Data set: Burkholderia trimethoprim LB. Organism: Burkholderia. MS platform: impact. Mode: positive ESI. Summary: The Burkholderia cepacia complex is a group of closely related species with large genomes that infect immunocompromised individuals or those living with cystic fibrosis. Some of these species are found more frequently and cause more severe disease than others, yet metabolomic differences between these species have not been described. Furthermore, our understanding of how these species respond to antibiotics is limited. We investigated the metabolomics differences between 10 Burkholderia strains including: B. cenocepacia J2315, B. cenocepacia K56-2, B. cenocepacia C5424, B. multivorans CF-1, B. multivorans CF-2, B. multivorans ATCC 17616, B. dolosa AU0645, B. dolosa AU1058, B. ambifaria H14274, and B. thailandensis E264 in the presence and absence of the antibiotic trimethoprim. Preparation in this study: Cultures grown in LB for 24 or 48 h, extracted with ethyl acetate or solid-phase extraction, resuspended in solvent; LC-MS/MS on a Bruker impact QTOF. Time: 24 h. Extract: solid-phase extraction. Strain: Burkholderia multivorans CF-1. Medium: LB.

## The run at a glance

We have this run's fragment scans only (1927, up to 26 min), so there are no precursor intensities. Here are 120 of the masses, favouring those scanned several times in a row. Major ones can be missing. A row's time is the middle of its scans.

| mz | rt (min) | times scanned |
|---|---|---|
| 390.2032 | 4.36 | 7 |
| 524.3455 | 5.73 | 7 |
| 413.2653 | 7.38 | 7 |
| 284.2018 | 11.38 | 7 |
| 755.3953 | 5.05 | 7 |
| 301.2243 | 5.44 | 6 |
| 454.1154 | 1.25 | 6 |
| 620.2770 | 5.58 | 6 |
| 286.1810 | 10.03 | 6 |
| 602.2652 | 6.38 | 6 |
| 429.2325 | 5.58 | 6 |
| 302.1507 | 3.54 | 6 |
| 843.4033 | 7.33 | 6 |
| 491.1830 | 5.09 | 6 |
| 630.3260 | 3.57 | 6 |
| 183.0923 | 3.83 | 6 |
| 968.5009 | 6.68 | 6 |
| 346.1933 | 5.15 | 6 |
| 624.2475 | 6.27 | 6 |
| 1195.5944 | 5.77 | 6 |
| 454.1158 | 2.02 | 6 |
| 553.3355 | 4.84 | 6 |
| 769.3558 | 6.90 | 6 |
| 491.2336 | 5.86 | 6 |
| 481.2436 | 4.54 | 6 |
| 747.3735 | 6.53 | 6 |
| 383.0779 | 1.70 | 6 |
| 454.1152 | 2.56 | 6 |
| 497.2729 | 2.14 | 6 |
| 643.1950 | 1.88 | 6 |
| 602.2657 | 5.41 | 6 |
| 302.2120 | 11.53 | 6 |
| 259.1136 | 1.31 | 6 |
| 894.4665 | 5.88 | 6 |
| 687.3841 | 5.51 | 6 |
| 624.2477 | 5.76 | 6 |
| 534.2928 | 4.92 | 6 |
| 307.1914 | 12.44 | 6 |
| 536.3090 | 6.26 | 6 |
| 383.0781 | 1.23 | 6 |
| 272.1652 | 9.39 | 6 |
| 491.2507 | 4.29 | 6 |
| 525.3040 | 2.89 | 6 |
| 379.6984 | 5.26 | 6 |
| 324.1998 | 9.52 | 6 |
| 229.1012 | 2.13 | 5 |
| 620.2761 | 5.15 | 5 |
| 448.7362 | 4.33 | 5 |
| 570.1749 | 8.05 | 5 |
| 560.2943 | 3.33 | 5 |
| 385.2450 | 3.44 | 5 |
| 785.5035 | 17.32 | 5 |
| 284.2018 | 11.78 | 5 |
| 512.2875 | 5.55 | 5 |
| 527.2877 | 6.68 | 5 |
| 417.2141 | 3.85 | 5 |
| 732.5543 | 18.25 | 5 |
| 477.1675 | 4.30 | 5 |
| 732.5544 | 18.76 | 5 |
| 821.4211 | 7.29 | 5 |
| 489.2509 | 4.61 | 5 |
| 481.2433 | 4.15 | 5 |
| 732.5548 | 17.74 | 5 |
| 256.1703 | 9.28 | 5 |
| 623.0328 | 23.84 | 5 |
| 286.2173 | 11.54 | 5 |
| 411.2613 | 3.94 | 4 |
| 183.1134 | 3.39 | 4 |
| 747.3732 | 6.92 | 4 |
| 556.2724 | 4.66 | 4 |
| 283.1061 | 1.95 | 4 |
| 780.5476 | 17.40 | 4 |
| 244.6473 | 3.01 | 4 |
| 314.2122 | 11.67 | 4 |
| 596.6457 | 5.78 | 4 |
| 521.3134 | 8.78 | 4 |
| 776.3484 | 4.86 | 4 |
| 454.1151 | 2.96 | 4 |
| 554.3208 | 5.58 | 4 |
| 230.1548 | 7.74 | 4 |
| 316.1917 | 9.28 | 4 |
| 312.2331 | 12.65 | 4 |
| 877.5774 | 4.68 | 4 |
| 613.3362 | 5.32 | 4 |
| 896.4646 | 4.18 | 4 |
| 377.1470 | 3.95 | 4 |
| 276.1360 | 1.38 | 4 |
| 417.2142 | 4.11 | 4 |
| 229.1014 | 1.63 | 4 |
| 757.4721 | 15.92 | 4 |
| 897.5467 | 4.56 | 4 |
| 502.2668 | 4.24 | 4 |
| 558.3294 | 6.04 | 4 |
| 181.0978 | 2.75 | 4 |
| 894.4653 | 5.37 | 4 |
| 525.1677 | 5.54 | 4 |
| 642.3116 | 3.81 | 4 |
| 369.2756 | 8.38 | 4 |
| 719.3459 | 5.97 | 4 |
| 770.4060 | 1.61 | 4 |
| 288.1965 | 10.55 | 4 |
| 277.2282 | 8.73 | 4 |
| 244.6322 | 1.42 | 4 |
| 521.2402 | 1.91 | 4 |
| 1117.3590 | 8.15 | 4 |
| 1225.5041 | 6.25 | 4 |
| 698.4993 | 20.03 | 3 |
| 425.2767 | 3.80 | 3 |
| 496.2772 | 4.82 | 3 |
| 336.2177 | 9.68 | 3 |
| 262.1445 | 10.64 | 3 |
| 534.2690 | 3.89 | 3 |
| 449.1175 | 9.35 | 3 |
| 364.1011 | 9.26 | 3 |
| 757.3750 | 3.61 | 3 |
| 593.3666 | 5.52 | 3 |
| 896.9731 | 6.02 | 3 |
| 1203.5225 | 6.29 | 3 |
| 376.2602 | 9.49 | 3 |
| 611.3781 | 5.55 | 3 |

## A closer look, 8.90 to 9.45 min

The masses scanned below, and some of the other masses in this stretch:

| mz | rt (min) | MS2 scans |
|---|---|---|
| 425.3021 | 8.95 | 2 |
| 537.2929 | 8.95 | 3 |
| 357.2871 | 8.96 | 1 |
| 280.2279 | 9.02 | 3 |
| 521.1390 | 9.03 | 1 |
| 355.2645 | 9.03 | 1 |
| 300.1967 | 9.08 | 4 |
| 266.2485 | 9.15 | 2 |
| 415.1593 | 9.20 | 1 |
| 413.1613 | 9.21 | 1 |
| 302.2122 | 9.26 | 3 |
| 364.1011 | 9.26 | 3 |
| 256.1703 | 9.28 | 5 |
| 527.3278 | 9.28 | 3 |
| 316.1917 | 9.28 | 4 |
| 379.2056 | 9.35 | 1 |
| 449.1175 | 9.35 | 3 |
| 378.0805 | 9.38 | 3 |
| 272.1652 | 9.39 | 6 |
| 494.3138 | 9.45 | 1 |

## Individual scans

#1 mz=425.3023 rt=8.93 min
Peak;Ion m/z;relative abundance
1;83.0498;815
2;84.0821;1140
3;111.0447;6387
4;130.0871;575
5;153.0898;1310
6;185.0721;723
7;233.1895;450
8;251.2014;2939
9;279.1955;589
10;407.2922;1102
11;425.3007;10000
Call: Tentative composition C23H41N2O5+. Estimated probability 0.66.
Fragment ions: m/z 83.0498 C5H7O+ | m/z 111.0447 C6H7O2+ | m/z 130.0871 C6H12NO2+ | m/z 185.0721 C11H9N2O+ | m/z 233.1895 C16H25O+ (C7H16N2O4 lost) | m/z 251.2014 C16H27O2+ (C7H14N2O3 lost) | m/z 279.1955 C17H27O3+ (C6H14N2O2 lost) | m/z 407.2922 C23H39N2O4+ (H2O lost) | m/z 425.3007 precursor

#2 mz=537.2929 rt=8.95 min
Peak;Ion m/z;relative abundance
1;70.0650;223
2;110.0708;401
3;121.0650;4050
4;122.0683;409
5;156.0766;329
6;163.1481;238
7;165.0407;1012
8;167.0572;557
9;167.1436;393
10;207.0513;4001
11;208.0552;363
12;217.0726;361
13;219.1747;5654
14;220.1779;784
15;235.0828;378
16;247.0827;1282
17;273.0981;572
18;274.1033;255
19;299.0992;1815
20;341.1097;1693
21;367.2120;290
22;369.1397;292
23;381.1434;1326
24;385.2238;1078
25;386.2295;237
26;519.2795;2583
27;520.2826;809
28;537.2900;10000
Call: Ion C26H41N4O8+, likely [M+H]+ of C26H40N4O8; structure open. Estimated probability 0.72.
Fragment ions: m/z 110.0708 C5H8N3+ | m/z 121.0650 C8H9O+ | m/z 156.0766 C6H10N3O2+ | m/z 163.1481 C12H19+ | m/z 165.0407 C6H5N4O2+ | m/z 167.0572 C6H7N4O2+ | m/z 167.1436 C11H19O+ | m/z 217.0726 C10H9N4O2+ | m/z 219.1747 C15H23O+ | m/z 235.0828 C10H11N4O3+ | m/z 247.0827 C11H11N4O3+ | m/z 299.0992 C11H15N4O6+ | m/z 341.1097 C13H17N4O7+ (C13H24O lost) | m/z 367.2120 C20H31O6+ (C6H10N4O2 lost) | m/z 381.1434 C18H23NO8+• | m/z 537.2900 precursor

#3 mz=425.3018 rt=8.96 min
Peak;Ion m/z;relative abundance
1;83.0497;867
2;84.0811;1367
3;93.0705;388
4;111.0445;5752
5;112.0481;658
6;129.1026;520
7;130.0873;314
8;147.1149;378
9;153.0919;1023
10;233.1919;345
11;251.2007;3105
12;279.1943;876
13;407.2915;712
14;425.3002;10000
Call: Tentative composition C23H41N2O5+. Estimated probability 0.66.
Fragment ions: m/z 83.0497 C5H7O+ | m/z 84.0811 C5H10N+ | m/z 93.0705 C7H9+ | m/z 111.0445 C6H7O2+ | m/z 129.1026 C6H13N2O+ | m/z 130.0873 C6H12NO2+ | m/z 153.0919 C9H13O2+ | m/z 251.2007 C16H27O2+ (C7H14N2O3 lost) | m/z 407.2915 C23H39N2O4+ (H2O lost) | m/z 425.3002 precursor

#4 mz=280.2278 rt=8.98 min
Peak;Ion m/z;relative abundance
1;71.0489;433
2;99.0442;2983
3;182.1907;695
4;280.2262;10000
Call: The ion is C17H30NO2+. Estimated probability 0.99.
Fragment ions: m/z 71.0489 C4H7O+ | m/z 99.0442 C5H7O2+ (C12H23N lost) | m/z 182.1907 C12H24N+ (C5H6O2 lost) | m/z 280.2262 precursor

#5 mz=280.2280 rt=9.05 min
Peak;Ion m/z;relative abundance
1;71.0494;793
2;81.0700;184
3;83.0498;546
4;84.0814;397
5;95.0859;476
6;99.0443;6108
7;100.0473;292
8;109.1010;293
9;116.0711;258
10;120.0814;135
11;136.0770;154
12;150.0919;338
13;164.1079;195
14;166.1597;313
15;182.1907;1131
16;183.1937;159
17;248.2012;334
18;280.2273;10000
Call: The ion is C17H30NO2+. Estimated probability 0.99.
Fragment ions: m/z 71.0494 C4H7O+ | m/z 83.0498 C5H7O+ (C12H23NO lost) | m/z 84.0814 C5H10N+ (C12H20O2 lost) | m/z 95.0859 C7H11+ (C10H19NO2 lost) | m/z 99.0443 C5H7O2+ (C12H23N lost) | m/z 109.1010 C8H13+ (C9H17NO2 lost) | m/z 116.0711 C5H10NO2+ (C12H20 lost) | m/z 150.0919 C9H12NO+ (C8H18O lost) | m/z 166.1597 C11H20N+ (C6H10O2 lost) | m/z 182.1907 C12H24N+ (C5H6O2 lost) | m/z 248.2012 C16H26NO+ (CH4O lost) | m/z 280.2273 precursor

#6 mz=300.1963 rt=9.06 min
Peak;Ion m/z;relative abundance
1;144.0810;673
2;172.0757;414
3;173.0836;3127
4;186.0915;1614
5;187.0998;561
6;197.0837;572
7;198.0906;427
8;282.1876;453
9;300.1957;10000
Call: Ion C19H26NO2+, likely [M+H]+ of C19H25NO2; structure open. Estimated probability 0.99. Class: Quinolines and derivatives.
Fragment ions: m/z 144.0810 C10H10N+ (C9H16O2 lost) | m/z 172.0757 C11H10NO+ (C8H16O lost) | m/z 173.0836 C11H11NO+• | m/z 186.0915 C12H12NO+ (C7H14O lost) | m/z 187.0998 C12H13NO+• | m/z 197.0837 C13H11NO+• | m/z 300.1957 precursor

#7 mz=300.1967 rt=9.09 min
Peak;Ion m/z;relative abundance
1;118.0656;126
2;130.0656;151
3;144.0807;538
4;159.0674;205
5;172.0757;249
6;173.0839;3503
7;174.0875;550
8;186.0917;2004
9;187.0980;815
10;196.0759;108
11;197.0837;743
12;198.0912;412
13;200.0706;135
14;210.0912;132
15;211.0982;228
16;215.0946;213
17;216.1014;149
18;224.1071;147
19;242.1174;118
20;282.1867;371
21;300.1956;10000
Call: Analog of HMHQ (CCCCCCCc1nc2ccccc2c(O)c1C); mass difference +42.0106, +C2H2O. That gives C19H25NO2 ([M+H]+). Treat the relationship as a lead only.
Fragment ions: m/z 130.0656 C9H8N+ (C10H18O2 lost) | m/z 144.0807 C10H10N+ (C9H16O2 lost) | m/z 172.0757 C11H10NO+ (C8H16O lost) | m/z 173.0839 C11H11NO+• | m/z 186.0917 C12H12NO+ (C7H14O lost) | m/z 216.1014 C13H14NO2+ (C6H12 lost) | m/z 242.1174 C15H16NO2+ (C4H10 lost) | m/z 300.1956 precursor

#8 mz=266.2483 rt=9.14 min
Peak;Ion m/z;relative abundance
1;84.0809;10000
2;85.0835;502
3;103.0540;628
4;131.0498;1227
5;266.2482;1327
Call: The ion is C17H32NO+. This scan alone may not settle the call. Estimated probability 0.97.
Fragment ions: m/z 84.0809 C5H10N+ (C12H22O lost) | m/z 103.0540 C8H7+ | m/z 266.2482 precursor

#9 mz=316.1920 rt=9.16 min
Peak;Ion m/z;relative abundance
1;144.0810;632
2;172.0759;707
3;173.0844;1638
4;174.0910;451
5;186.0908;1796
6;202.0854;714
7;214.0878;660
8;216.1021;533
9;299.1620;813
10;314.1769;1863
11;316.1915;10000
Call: Ion C19H26NO3+, likely [M+H]+ of C19H25NO3; structure open. Estimated probability 0.97. Class: Quinolines and derivatives.
Fragment ions: m/z 144.0810 C10H10N+ (C9H16O3 lost) | m/z 172.0759 C11H10NO+ (C8H16O2 lost) | m/z 173.0844 C11H11NO+• | m/z 174.0910 C11H12NO+ (C8H14O2 lost) | m/z 186.0908 C12H12NO+ (C7H14O2 lost) | m/z 216.1021 C13H14NO2+ (C6H12O lost) | m/z 316.1915 precursor

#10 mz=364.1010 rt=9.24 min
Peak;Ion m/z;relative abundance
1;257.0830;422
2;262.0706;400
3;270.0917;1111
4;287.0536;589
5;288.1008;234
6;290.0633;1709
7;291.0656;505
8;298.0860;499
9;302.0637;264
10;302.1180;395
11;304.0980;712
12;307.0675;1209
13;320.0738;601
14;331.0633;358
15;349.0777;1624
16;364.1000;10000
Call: Ion C21H18NO3S+, likely [M+H]+ of C21H17NO3S; structure open. Estimated probability 0.86.
Fragment ions: m/z 257.0830 C18H11NO+• | m/z 270.0917 C19H12NO+ (C2H6O2S lost) | m/z 287.0536 C19H11OS+ (C2H7NO2 lost) | m/z 290.0633 C18H12NOS+ (C3H6O2 lost) | m/z 298.0860 C20H12NO2+ | m/z 302.0637 C19H12NOS+ (C2H6O2 lost) | m/z 302.1180 C20H16NO2+ (CH2OS lost) | m/z 304.0980 C19H14NO3+ (C2H4S lost) | m/z 307.0675 C18H13NO2S+• | m/z 320.0738 C19H14NO2S+ (C2H4O lost) | m/z 349.0777 C20H15NO3S+• | m/z 364.1000 precursor

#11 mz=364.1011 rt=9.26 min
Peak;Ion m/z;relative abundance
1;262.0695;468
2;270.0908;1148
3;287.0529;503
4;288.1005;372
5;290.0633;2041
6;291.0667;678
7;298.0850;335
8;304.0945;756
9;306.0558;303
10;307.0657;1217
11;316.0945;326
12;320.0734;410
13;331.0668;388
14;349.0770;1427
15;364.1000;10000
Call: Tentative composition C21H18NO3S+.

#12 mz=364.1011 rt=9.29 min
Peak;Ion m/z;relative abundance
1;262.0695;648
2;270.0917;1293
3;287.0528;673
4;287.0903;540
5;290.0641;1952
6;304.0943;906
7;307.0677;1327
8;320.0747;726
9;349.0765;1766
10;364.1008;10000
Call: Tentative composition C21H18NO3S+. Estimated probability 0.63.
Fragment ions: m/z 262.0695 C17H12NS+ (C4H6O3 lost) | m/z 270.0917 C19H12NO+ (C2H6O2S lost) | m/z 287.0528 C19H11OS+ (C2H7NO2 lost) | m/z 287.0903 C20H15S+ (CH3NO3 lost) | m/z 290.0641 C18H12NOS+ (C3H6O2 lost) | m/z 320.0747 C19H14NO2S+ (C2H4O lost) | m/z 349.0765 C20H15NO3S+• | m/z 364.1008 precursor

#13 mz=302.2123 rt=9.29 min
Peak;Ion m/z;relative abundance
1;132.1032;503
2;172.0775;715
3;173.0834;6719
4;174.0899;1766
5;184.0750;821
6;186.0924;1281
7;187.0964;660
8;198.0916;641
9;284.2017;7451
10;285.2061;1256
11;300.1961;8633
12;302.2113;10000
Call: Ion C19H28NO2+, likely [M+H]+ of C19H27NO2; structure open. Estimated probability 0.99. Class: Quinolines and derivatives.
Fragment ions: m/z 173.0834 C11H11NO+• | m/z 186.0924 C12H12NO+ (C7H16O lost) | m/z 284.2017 C19H26NO+ (H2O lost) | m/z 302.2113 precursor
Candidates for C19H27NO2 [M+H]+, with the chance of each: CCCCCCCCCc1c(C)c(O)c2ccccc2[n+]1[O-], p=0.26 | Cc1c(CCCCCCCCCO)[nH]c2ccccc2c1=O (in silico), p=0.04 | not listed, p=0.70

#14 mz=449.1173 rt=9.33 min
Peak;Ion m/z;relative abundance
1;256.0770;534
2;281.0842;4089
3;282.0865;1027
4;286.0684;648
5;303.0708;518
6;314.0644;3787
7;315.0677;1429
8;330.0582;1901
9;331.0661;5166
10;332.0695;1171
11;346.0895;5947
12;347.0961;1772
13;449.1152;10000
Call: Tentative composition C24H21N2O5S+. Estimated probability 0.70.
Fragment ions: m/z 286.0684 C19H12NS+ (C5H9NO5 lost) | m/z 314.0644 C20H12NOS+ (C4H9NO4 lost) | m/z 330.0582 C20H12NO2S+ (C4H9NO3 lost) | m/z 331.0661 C20H13NO2S+• | m/z 346.0895 C21H16NO2S+ (C3H5NO3 lost) | m/z 449.1152 precursor

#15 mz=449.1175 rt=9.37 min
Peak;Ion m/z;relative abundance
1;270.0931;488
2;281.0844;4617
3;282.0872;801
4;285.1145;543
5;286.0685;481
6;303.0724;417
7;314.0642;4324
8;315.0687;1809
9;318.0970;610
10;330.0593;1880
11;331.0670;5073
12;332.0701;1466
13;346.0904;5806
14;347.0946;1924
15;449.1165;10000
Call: Tentative composition C24H21N2O5S+. Estimated probability 0.70.
Fragment ions: m/z 286.0685 C19H12NS+ (C5H9NO5 lost) | m/z 314.0642 C20H12NOS+ (C4H9NO4 lost) | m/z 330.0593 C20H12NO2S+ (C4H9NO3 lost) | m/z 331.0670 C20H13NO2S+• | m/z 346.0904 C21H16NO2S+ (C3H5NO3 lost) | m/z 449.1165 precursor

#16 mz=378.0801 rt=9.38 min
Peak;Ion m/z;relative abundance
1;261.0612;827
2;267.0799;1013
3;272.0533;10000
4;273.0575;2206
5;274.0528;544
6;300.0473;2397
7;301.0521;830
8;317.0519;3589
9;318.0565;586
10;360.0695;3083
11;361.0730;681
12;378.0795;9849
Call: Tentative formulas, best first: C13H20N3O6S2+, score 0.21. Mass differences fit H2O to 360.0695.

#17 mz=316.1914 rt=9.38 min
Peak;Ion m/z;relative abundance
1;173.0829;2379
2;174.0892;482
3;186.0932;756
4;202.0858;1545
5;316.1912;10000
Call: Ion C19H26NO3+, likely [M+H]+ of C19H25NO3; structure open. Estimated probability 0.91. Class: Quinolines and derivatives. This scan alone may not settle the call.
Fragment ions: m/z 173.0829 C11H11NO+• | m/z 202.0858 C12H12NO2+ (C7H14O lost) | m/z 316.1912 precursor

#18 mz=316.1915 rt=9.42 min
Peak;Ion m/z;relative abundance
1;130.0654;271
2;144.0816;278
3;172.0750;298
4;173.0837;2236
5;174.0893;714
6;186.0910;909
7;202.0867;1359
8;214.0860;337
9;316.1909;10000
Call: Ion C19H26NO3+, likely [M+H]+ of C19H25NO3; structure open. Estimated probability 0.86. Class: Quinolines and derivatives.
Fragment ions: m/z 130.0654 C9H8N+ (C10H18O3 lost) | m/z 144.0816 C10H10N+ (C9H16O3 lost) | m/z 173.0837 C11H11NO+• | m/z 186.0910 C12H12NO+ (C7H14O2 lost) | m/z 202.0867 C12H12NO2+ (C7H14O lost) | m/z 214.0860 C13H12NO2+ (C6H14O lost) | m/z 316.1909 precursor

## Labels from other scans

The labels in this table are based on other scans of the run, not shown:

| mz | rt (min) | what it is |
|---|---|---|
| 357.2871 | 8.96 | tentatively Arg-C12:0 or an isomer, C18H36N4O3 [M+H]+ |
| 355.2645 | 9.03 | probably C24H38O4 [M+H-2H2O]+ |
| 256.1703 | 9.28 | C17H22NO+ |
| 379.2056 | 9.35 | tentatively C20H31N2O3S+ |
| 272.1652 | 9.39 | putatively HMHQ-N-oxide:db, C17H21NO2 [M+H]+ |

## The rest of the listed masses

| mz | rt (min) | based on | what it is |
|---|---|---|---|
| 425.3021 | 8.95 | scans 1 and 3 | tentatively C23H41N2O5+ |
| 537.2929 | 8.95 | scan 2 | probably C26H40N4O8 [M+H]+ |
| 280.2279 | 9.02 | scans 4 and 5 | C17H30NO2+ |
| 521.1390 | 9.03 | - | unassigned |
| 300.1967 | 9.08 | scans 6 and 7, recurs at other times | probably C19H25NO2 [M+H]+ (perhaps background, or a peak's tail) |
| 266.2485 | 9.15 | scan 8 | probably C17H32NO+ |
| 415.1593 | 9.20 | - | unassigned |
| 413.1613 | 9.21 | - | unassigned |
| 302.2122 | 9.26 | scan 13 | probably C19H27NO2 [M+H]+ |
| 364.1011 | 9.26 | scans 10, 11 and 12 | probably C21H17NO3S [M+H]+ |
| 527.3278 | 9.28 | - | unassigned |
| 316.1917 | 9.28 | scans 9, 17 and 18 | probably C19H25NO3 [M+H]+ |
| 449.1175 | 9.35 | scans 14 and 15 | tentatively C24H21N2O5S+ |
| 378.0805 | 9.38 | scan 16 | unassigned |
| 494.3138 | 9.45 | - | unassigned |